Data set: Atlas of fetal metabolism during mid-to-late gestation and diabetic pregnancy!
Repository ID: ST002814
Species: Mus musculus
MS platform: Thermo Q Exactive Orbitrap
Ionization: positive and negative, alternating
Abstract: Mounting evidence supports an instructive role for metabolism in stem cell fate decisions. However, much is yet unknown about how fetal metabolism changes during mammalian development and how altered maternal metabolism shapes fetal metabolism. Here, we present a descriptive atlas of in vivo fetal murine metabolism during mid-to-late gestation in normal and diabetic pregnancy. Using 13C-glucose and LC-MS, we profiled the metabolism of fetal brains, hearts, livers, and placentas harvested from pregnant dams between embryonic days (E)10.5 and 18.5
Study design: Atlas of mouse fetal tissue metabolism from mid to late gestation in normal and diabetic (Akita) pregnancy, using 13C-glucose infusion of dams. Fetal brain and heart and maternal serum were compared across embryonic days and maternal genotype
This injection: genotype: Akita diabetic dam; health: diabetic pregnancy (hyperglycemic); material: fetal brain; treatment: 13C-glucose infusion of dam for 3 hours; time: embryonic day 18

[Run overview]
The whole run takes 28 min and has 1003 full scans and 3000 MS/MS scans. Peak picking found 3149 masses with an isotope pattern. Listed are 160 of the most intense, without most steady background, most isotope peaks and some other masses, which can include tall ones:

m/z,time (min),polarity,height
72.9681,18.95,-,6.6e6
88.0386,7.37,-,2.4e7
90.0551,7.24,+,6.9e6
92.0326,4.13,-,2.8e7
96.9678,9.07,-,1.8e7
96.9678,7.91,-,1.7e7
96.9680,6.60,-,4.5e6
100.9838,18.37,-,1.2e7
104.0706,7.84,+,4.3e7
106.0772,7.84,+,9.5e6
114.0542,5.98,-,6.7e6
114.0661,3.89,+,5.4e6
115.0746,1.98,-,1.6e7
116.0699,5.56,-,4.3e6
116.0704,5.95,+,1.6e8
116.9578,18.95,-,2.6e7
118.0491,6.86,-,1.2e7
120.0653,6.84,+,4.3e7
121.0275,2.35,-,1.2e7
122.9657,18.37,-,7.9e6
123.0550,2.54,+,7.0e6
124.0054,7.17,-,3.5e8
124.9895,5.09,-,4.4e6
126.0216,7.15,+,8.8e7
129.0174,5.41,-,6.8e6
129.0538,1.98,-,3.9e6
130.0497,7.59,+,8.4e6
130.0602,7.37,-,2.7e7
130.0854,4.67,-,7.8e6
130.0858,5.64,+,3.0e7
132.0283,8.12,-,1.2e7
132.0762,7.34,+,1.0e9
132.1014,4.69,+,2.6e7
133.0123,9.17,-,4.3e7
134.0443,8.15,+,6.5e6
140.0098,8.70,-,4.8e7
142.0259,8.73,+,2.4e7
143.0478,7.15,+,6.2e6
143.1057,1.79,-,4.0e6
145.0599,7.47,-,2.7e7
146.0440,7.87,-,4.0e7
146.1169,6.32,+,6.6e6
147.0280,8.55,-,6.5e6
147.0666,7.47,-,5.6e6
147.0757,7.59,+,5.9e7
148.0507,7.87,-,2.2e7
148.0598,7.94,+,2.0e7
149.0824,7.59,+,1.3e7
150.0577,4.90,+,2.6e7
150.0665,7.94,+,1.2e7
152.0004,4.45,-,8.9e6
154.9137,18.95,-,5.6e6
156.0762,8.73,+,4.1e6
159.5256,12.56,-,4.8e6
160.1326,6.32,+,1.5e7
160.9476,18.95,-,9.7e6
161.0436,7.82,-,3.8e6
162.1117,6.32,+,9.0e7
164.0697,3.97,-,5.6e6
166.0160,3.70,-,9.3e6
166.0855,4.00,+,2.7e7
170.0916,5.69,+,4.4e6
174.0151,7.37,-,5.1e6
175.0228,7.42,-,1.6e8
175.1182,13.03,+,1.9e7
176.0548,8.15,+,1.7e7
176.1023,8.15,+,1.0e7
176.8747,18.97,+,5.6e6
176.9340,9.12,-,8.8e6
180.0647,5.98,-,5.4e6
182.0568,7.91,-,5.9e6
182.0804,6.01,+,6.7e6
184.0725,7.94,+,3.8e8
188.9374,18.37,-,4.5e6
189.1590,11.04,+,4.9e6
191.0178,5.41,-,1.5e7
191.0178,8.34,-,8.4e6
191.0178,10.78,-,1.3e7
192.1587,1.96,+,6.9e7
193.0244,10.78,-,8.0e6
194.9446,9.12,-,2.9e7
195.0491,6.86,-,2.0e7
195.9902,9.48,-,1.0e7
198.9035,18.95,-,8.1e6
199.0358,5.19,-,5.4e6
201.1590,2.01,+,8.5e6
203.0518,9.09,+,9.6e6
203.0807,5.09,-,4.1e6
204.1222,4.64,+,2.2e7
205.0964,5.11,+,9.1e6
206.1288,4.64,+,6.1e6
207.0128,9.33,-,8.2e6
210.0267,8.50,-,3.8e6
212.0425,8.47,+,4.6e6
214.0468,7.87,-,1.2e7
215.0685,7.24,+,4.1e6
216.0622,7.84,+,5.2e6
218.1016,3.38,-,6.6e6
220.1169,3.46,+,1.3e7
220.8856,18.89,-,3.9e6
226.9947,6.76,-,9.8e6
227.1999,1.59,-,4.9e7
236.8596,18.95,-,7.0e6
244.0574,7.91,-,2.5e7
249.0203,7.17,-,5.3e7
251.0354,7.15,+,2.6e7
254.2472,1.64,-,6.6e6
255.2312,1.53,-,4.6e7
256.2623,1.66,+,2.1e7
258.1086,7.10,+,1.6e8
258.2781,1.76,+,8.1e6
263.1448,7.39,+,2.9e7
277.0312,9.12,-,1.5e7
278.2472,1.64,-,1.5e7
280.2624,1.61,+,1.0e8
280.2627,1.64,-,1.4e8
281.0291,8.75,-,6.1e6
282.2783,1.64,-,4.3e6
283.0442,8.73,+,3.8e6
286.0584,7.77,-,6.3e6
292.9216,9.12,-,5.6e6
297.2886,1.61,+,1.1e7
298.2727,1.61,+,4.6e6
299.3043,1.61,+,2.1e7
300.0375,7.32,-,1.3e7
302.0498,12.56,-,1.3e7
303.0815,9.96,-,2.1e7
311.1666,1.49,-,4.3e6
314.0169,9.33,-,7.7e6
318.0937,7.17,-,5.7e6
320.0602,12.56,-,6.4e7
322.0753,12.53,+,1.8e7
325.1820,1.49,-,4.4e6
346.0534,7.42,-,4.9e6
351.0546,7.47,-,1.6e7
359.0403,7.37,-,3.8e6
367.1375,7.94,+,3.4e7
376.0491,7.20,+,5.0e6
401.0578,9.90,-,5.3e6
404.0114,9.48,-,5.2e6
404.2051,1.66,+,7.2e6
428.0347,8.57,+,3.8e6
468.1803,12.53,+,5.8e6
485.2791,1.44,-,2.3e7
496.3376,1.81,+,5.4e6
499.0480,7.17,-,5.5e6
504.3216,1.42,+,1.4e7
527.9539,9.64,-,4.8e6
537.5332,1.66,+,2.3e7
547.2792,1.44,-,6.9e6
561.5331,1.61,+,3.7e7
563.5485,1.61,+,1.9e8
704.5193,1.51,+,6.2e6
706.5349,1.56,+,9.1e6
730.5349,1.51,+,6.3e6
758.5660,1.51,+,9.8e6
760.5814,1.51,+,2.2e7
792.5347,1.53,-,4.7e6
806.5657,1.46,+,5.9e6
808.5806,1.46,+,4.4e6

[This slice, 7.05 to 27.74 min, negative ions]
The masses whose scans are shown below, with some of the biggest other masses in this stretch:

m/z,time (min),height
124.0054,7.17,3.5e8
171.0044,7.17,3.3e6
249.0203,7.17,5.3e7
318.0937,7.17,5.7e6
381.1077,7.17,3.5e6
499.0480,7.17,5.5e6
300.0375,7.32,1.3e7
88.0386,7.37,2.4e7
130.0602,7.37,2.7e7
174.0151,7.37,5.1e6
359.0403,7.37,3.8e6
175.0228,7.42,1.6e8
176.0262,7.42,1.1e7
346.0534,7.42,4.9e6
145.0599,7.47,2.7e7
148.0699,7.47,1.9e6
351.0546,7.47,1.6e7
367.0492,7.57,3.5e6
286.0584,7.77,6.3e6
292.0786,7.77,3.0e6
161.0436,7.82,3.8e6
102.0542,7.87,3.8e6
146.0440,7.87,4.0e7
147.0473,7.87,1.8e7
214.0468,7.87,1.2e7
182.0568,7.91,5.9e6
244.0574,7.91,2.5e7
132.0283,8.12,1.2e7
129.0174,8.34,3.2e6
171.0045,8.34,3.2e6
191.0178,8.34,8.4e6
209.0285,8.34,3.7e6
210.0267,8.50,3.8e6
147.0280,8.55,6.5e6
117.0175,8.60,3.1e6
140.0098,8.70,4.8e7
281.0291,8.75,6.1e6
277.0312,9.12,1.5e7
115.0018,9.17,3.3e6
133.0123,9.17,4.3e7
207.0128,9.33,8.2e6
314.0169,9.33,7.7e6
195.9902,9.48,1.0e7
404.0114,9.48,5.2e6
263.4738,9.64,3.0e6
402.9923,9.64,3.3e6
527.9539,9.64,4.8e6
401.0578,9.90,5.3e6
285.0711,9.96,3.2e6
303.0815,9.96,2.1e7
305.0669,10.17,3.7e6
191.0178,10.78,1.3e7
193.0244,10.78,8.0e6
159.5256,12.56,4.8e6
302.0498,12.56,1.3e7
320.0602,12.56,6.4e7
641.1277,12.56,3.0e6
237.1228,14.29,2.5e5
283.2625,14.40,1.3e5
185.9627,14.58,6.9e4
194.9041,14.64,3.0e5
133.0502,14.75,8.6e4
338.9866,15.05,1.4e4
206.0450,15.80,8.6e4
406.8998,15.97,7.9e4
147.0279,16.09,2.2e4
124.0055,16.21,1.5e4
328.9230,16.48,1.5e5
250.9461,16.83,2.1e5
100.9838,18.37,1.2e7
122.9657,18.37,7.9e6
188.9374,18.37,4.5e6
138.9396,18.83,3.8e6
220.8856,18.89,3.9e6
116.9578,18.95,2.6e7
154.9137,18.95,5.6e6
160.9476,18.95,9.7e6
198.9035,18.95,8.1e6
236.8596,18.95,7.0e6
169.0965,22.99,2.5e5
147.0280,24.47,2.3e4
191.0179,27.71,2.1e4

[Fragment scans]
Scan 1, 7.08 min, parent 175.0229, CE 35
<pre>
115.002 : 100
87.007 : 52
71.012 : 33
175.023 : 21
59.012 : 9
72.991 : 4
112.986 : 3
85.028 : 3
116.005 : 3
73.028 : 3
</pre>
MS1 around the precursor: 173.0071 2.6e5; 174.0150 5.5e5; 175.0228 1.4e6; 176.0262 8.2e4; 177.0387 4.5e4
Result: Best ion formula, uncertain: C6H7O6-. Another ion of the same compound would help confirm this. Much of the strong signal is not assigned to this ion.

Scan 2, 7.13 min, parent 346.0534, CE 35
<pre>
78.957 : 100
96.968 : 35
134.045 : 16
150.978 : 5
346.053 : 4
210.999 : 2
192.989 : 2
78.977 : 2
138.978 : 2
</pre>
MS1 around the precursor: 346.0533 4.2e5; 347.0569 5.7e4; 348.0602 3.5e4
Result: Best ion formula, uncertain: C10H13N5O7P-. This scan alone may not settle the call. Much of the strong signal is not assigned to this ion.

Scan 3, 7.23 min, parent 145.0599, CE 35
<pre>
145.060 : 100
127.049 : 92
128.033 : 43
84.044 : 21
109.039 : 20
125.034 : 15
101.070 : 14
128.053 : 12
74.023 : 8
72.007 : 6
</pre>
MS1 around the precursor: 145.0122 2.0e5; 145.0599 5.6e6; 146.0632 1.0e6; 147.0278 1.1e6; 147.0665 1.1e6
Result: Losses from the precursor: NH3 to 128.033, H2O to 127.049, 2 H2O to 109.039, CO2 to 101.070.

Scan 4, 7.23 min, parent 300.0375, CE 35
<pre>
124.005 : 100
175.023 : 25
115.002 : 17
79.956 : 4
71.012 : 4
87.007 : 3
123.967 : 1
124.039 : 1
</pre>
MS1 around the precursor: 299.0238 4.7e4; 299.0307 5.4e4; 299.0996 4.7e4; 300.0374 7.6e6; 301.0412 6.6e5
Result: Losses from the precursor: C6H8O6 to 124.005. Ranked ion formulas (unconfirmed): C11H11ClN3O5- 0.16.

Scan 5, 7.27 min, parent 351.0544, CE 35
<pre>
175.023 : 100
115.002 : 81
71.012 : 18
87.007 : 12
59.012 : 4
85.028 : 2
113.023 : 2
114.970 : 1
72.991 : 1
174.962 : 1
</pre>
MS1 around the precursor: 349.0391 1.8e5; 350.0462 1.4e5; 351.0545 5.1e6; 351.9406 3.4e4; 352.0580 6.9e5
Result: The ion is C12H15O12-. Much of the strong signal is not assigned to this ion.

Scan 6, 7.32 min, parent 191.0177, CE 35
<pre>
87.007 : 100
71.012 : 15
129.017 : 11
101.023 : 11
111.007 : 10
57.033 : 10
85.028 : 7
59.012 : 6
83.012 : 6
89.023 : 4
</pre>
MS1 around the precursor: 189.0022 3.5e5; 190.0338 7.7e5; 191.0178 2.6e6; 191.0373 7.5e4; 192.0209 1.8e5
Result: C6H7O7-; most likely C6H8O7 as [M-H]-. No structure assigned. Much of the strong signal is not assigned to this ion.

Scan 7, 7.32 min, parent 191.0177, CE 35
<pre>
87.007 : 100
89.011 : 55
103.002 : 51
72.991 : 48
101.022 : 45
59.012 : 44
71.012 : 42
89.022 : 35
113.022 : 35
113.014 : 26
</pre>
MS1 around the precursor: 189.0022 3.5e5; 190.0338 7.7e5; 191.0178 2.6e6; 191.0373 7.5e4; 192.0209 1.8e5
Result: C6H7O7-; most likely C6H8O7 as [M-H]-. No structure assigned. Much of the strong signal is not assigned to this ion.

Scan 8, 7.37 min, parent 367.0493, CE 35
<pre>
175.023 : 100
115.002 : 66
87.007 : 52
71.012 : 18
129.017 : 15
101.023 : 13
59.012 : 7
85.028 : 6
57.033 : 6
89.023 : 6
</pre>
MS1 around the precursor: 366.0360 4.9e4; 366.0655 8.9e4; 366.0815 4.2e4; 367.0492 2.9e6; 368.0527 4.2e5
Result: Ranked ion formulas (unconfirmed): C17H11N4O4S- 0.10.

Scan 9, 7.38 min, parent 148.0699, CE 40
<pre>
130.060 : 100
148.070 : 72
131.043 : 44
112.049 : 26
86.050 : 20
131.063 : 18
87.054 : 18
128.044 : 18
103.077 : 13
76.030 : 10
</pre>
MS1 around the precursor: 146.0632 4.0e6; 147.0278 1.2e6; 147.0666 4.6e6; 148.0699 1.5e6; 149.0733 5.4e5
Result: Losses from the precursor: NH3 to 131.043, H2O to 130.060, 2 H2O to 112.049.

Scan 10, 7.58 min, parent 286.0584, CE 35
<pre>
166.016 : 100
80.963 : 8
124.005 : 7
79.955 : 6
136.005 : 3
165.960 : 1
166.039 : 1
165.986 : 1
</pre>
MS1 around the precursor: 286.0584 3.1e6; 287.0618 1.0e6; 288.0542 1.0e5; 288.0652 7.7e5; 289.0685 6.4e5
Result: Unassigned.

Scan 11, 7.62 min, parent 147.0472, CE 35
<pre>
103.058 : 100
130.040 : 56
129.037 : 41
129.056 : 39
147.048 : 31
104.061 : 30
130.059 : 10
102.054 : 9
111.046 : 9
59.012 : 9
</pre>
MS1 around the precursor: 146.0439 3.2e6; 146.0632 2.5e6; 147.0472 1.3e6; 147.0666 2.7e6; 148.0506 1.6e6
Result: Losses from the precursor: H2O to 129.037, CO2 to 103.058. The spectrum may be mixed.

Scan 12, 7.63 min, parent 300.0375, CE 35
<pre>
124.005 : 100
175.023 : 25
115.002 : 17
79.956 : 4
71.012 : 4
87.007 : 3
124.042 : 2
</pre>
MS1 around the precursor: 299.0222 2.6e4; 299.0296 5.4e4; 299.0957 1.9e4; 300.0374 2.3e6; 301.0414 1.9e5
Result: Losses from the precursor: C6H8O6 to 124.005. Ranked ion formulas (unconfirmed): C10H11N3O6P- 0.18.

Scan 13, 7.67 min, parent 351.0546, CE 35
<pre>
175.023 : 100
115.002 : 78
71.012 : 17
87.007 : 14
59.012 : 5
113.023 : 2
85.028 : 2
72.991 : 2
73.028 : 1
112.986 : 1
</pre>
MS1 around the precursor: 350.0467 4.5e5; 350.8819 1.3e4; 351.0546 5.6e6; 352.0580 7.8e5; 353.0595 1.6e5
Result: The ion is C12H15O12-. Much of the strong signal is not assigned to this ion.

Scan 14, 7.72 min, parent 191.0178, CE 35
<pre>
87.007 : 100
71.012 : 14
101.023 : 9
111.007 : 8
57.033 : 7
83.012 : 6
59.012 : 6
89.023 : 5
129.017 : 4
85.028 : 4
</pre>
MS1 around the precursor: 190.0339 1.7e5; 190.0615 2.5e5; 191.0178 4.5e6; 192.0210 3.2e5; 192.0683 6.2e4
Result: C6H7O7-; most likely C6H8O7 as [M-H]-. No structure assigned. Much of the strong signal is not assigned to this ion.

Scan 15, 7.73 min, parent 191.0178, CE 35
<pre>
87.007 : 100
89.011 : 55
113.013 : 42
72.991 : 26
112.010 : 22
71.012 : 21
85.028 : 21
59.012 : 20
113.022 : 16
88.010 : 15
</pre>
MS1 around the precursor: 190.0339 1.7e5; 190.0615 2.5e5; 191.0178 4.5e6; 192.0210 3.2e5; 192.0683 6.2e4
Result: Best ion formula, uncertain: C6H7O7-. Much of the strong signal is not assigned to this ion.

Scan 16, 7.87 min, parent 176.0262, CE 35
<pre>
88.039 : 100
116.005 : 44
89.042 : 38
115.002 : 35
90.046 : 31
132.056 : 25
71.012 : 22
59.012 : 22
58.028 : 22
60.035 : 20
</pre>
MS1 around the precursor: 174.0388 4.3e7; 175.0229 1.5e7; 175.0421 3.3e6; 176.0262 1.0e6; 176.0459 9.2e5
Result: Best ion formula, uncertain: C6H7O6-. What was isolated is the M+1 isotope of that ion. The spectrum may be mixed.

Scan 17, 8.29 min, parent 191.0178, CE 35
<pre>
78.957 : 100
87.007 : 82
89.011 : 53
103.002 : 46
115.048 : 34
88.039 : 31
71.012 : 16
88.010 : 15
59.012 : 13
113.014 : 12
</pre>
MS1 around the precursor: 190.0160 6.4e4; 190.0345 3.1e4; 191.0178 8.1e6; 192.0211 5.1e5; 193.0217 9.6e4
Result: The ion is C6H7O7-. This scan alone may not settle the call. Much of the strong signal is not assigned to this ion.

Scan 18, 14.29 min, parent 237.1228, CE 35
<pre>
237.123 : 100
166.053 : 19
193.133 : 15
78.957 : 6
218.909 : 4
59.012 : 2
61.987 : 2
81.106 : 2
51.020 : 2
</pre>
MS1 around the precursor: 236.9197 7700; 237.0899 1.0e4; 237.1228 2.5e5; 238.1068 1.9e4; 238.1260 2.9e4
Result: Best ion formula, uncertain: C12H17N2O3-. This scan alone may not settle the call.

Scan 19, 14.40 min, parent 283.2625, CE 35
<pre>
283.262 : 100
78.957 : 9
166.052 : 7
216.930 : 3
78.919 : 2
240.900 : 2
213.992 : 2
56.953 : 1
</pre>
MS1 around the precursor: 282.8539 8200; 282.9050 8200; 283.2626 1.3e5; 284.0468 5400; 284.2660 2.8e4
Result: Best ion formula, uncertain: C18H35O2-.

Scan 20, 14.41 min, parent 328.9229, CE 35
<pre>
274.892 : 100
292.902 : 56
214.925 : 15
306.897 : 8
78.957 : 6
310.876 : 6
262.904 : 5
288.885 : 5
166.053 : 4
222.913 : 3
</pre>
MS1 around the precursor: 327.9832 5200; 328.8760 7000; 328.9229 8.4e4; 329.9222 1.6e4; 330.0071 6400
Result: Likely inorganic or metal-containing ion.

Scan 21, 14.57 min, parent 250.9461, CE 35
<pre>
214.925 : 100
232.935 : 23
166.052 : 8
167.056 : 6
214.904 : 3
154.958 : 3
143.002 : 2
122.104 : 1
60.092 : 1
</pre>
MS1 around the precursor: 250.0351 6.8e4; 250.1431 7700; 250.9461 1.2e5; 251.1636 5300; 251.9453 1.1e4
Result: Likely inorganic or metal-containing ion.

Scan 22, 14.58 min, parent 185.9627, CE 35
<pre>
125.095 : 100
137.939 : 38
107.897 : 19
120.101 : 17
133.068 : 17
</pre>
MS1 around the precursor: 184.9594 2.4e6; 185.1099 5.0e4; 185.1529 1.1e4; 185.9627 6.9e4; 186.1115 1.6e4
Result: Likely inorganic or metal-containing ion. This scan alone may not settle the call.

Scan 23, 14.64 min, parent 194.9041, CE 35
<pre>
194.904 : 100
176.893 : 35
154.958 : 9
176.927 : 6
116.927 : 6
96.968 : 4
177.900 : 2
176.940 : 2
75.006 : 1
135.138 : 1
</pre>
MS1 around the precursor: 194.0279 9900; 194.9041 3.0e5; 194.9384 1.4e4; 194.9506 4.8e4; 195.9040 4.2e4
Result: Likely inorganic or metal-containing ion.

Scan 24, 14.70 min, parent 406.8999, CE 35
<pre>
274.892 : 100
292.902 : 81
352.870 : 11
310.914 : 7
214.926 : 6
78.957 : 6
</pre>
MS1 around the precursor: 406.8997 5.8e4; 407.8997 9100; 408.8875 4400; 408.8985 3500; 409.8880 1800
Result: Likely inorganic or metal-containing ion.

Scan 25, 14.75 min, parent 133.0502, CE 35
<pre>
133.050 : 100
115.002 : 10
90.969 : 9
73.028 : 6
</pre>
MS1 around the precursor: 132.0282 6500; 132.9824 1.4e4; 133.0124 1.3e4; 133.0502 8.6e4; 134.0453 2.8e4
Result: Best ion formula, uncertain: C5H9O4-. This scan alone may not settle the call.

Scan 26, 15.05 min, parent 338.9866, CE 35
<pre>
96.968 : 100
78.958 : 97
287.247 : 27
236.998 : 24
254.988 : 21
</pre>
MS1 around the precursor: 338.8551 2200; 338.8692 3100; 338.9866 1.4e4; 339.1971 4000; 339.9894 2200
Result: Best ion formula, uncertain: C6H13O12P2-.

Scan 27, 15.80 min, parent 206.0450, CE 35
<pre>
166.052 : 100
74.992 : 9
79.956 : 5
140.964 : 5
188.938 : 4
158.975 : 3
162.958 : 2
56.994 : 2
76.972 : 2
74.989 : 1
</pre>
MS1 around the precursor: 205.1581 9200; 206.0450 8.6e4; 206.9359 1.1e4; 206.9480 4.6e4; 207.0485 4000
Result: Ranked ion formulas (unconfirmed): C7H9FNO5- 0.89. The first would be C7H10FNO5 as [M-H]-.

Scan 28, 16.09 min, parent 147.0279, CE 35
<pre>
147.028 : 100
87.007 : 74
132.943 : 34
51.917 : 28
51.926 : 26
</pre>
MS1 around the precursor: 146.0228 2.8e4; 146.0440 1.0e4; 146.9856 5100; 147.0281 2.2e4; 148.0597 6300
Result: Likely inorganic or metal-containing ion.

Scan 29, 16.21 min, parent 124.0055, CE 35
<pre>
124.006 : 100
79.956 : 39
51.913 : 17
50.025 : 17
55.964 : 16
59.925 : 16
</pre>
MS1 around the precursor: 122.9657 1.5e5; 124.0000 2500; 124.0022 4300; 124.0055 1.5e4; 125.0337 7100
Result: Likely inorganic or metal-containing ion. The spectrum may be mixed.

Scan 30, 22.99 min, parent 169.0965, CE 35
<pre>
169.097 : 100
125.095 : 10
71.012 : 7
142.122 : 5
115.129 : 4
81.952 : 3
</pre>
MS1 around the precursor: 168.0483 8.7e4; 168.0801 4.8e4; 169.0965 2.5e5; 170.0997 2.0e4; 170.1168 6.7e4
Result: Best ion formula, uncertain: C8H13N2O2-. The call may need more than this one scan.

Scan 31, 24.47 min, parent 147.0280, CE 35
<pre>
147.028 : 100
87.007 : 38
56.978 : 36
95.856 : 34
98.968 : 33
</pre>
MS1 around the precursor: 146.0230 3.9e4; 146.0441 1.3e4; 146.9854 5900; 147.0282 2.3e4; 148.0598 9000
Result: Likely inorganic or metal-containing ion.

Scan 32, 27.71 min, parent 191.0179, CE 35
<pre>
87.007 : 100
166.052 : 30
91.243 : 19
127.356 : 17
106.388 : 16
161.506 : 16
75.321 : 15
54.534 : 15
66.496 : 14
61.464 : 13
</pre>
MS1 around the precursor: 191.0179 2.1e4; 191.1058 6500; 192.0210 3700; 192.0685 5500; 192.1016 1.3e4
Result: The ion is C6H7O7-. This scan alone may not settle the call. Much of the strong signal is not assigned to this ion.

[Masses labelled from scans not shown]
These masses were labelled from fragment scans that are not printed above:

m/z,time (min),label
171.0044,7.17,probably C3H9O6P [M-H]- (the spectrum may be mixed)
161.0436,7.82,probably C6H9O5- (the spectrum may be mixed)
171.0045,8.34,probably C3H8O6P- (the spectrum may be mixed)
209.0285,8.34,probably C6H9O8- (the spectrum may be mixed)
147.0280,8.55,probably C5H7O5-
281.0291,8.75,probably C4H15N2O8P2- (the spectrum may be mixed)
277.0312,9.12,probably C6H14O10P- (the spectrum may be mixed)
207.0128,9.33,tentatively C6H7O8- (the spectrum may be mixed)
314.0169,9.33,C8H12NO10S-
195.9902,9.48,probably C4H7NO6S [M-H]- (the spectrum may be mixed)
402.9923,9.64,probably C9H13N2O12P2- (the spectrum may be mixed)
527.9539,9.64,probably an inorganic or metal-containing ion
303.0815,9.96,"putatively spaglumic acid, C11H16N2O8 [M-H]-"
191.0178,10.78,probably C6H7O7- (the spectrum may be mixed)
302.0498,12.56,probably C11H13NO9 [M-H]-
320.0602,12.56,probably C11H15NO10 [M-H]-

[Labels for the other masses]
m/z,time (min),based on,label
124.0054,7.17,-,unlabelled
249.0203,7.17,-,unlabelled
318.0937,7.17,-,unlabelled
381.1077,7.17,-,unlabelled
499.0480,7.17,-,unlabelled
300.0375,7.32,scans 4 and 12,unlabelled
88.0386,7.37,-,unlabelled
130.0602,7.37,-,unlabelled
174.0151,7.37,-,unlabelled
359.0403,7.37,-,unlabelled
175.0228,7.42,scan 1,tentatively C6H7O6- (the spectrum may be mixed)
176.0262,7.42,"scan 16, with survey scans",probably an isotope peak of 175.0228
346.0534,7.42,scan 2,tentatively C10H13N5O7P- (the spectrum may be mixed)
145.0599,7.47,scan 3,unlabelled
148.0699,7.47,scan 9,unlabelled
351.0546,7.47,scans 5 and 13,probably C12H15O12- (the spectrum may be mixed)
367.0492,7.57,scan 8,unlabelled
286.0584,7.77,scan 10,unlabelled
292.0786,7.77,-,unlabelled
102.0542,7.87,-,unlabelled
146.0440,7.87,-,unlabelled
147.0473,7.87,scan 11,unlabelled
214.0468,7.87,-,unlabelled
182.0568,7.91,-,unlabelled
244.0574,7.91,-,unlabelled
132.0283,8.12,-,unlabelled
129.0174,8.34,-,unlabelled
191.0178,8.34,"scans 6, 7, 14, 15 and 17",probably C6H8O7 [M-H]- (the spectrum may be mixed)
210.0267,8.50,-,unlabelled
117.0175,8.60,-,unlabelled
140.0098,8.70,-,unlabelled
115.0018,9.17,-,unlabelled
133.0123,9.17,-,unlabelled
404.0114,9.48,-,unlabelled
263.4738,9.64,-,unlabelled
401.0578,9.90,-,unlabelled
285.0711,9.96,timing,probably [M-H-H2O]- of the molecule that gives 303.0815 (putatively spaglumic acid)
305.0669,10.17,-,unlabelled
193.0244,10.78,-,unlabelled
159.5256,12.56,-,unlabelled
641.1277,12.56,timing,probably [2M-H]- of the molecule that gives 320.0602 (C11H15NO10)
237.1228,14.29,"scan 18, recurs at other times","tentatively C12H17N2O3- (perhaps background, or a peak's tail)"
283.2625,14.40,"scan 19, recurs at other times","tentatively C18H35O2- (perhaps background, or a peak's tail)"
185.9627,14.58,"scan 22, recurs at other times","probably an inorganic or metal-containing ion (perhaps background, or a peak's tail)"
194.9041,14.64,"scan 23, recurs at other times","probably an inorganic or metal-containing ion (perhaps background, or a peak's tail)"
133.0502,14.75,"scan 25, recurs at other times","tentatively C5H9O4- (perhaps background, or a peak's tail)"
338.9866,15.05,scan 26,tentatively C6H13O12P2-
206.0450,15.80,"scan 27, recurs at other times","unlabelled (perhaps background, or a peak's tail)"
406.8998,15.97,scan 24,probably an inorganic or metal-containing ion
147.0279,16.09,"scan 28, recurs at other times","probably an inorganic or metal-containing ion (perhaps background, or a peak's tail)"
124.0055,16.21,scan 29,probably an inorganic or metal-containing ion
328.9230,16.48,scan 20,probably an inorganic or metal-containing ion
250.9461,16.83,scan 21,probably an inorganic or metal-containing ion
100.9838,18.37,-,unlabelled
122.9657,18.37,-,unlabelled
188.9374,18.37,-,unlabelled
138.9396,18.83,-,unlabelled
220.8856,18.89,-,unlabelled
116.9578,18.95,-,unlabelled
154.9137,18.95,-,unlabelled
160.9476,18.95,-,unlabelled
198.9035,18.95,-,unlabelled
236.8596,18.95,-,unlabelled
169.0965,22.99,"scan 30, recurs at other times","tentatively C8H13N2O2- (perhaps background, or a peak's tail)"
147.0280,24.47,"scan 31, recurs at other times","probably an inorganic or metal-containing ion (perhaps background, or a peak's tail)"
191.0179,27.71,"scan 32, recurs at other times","probably C6H7O7- (the spectrum may be mixed) (perhaps background, or a peak's tail)"

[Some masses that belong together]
- At 9.96 min, 2 masses probably come from one molecule, putatively spaglumic acid (C11H16N2O8): 303.0815 [M-H]- and 285.0711 [M-H-H2O]-.
- At 12.56 min, 2 masses probably come from one molecule, C11H15NO10: 320.0602 [M-H]- and 641.1277 [2M-H]-.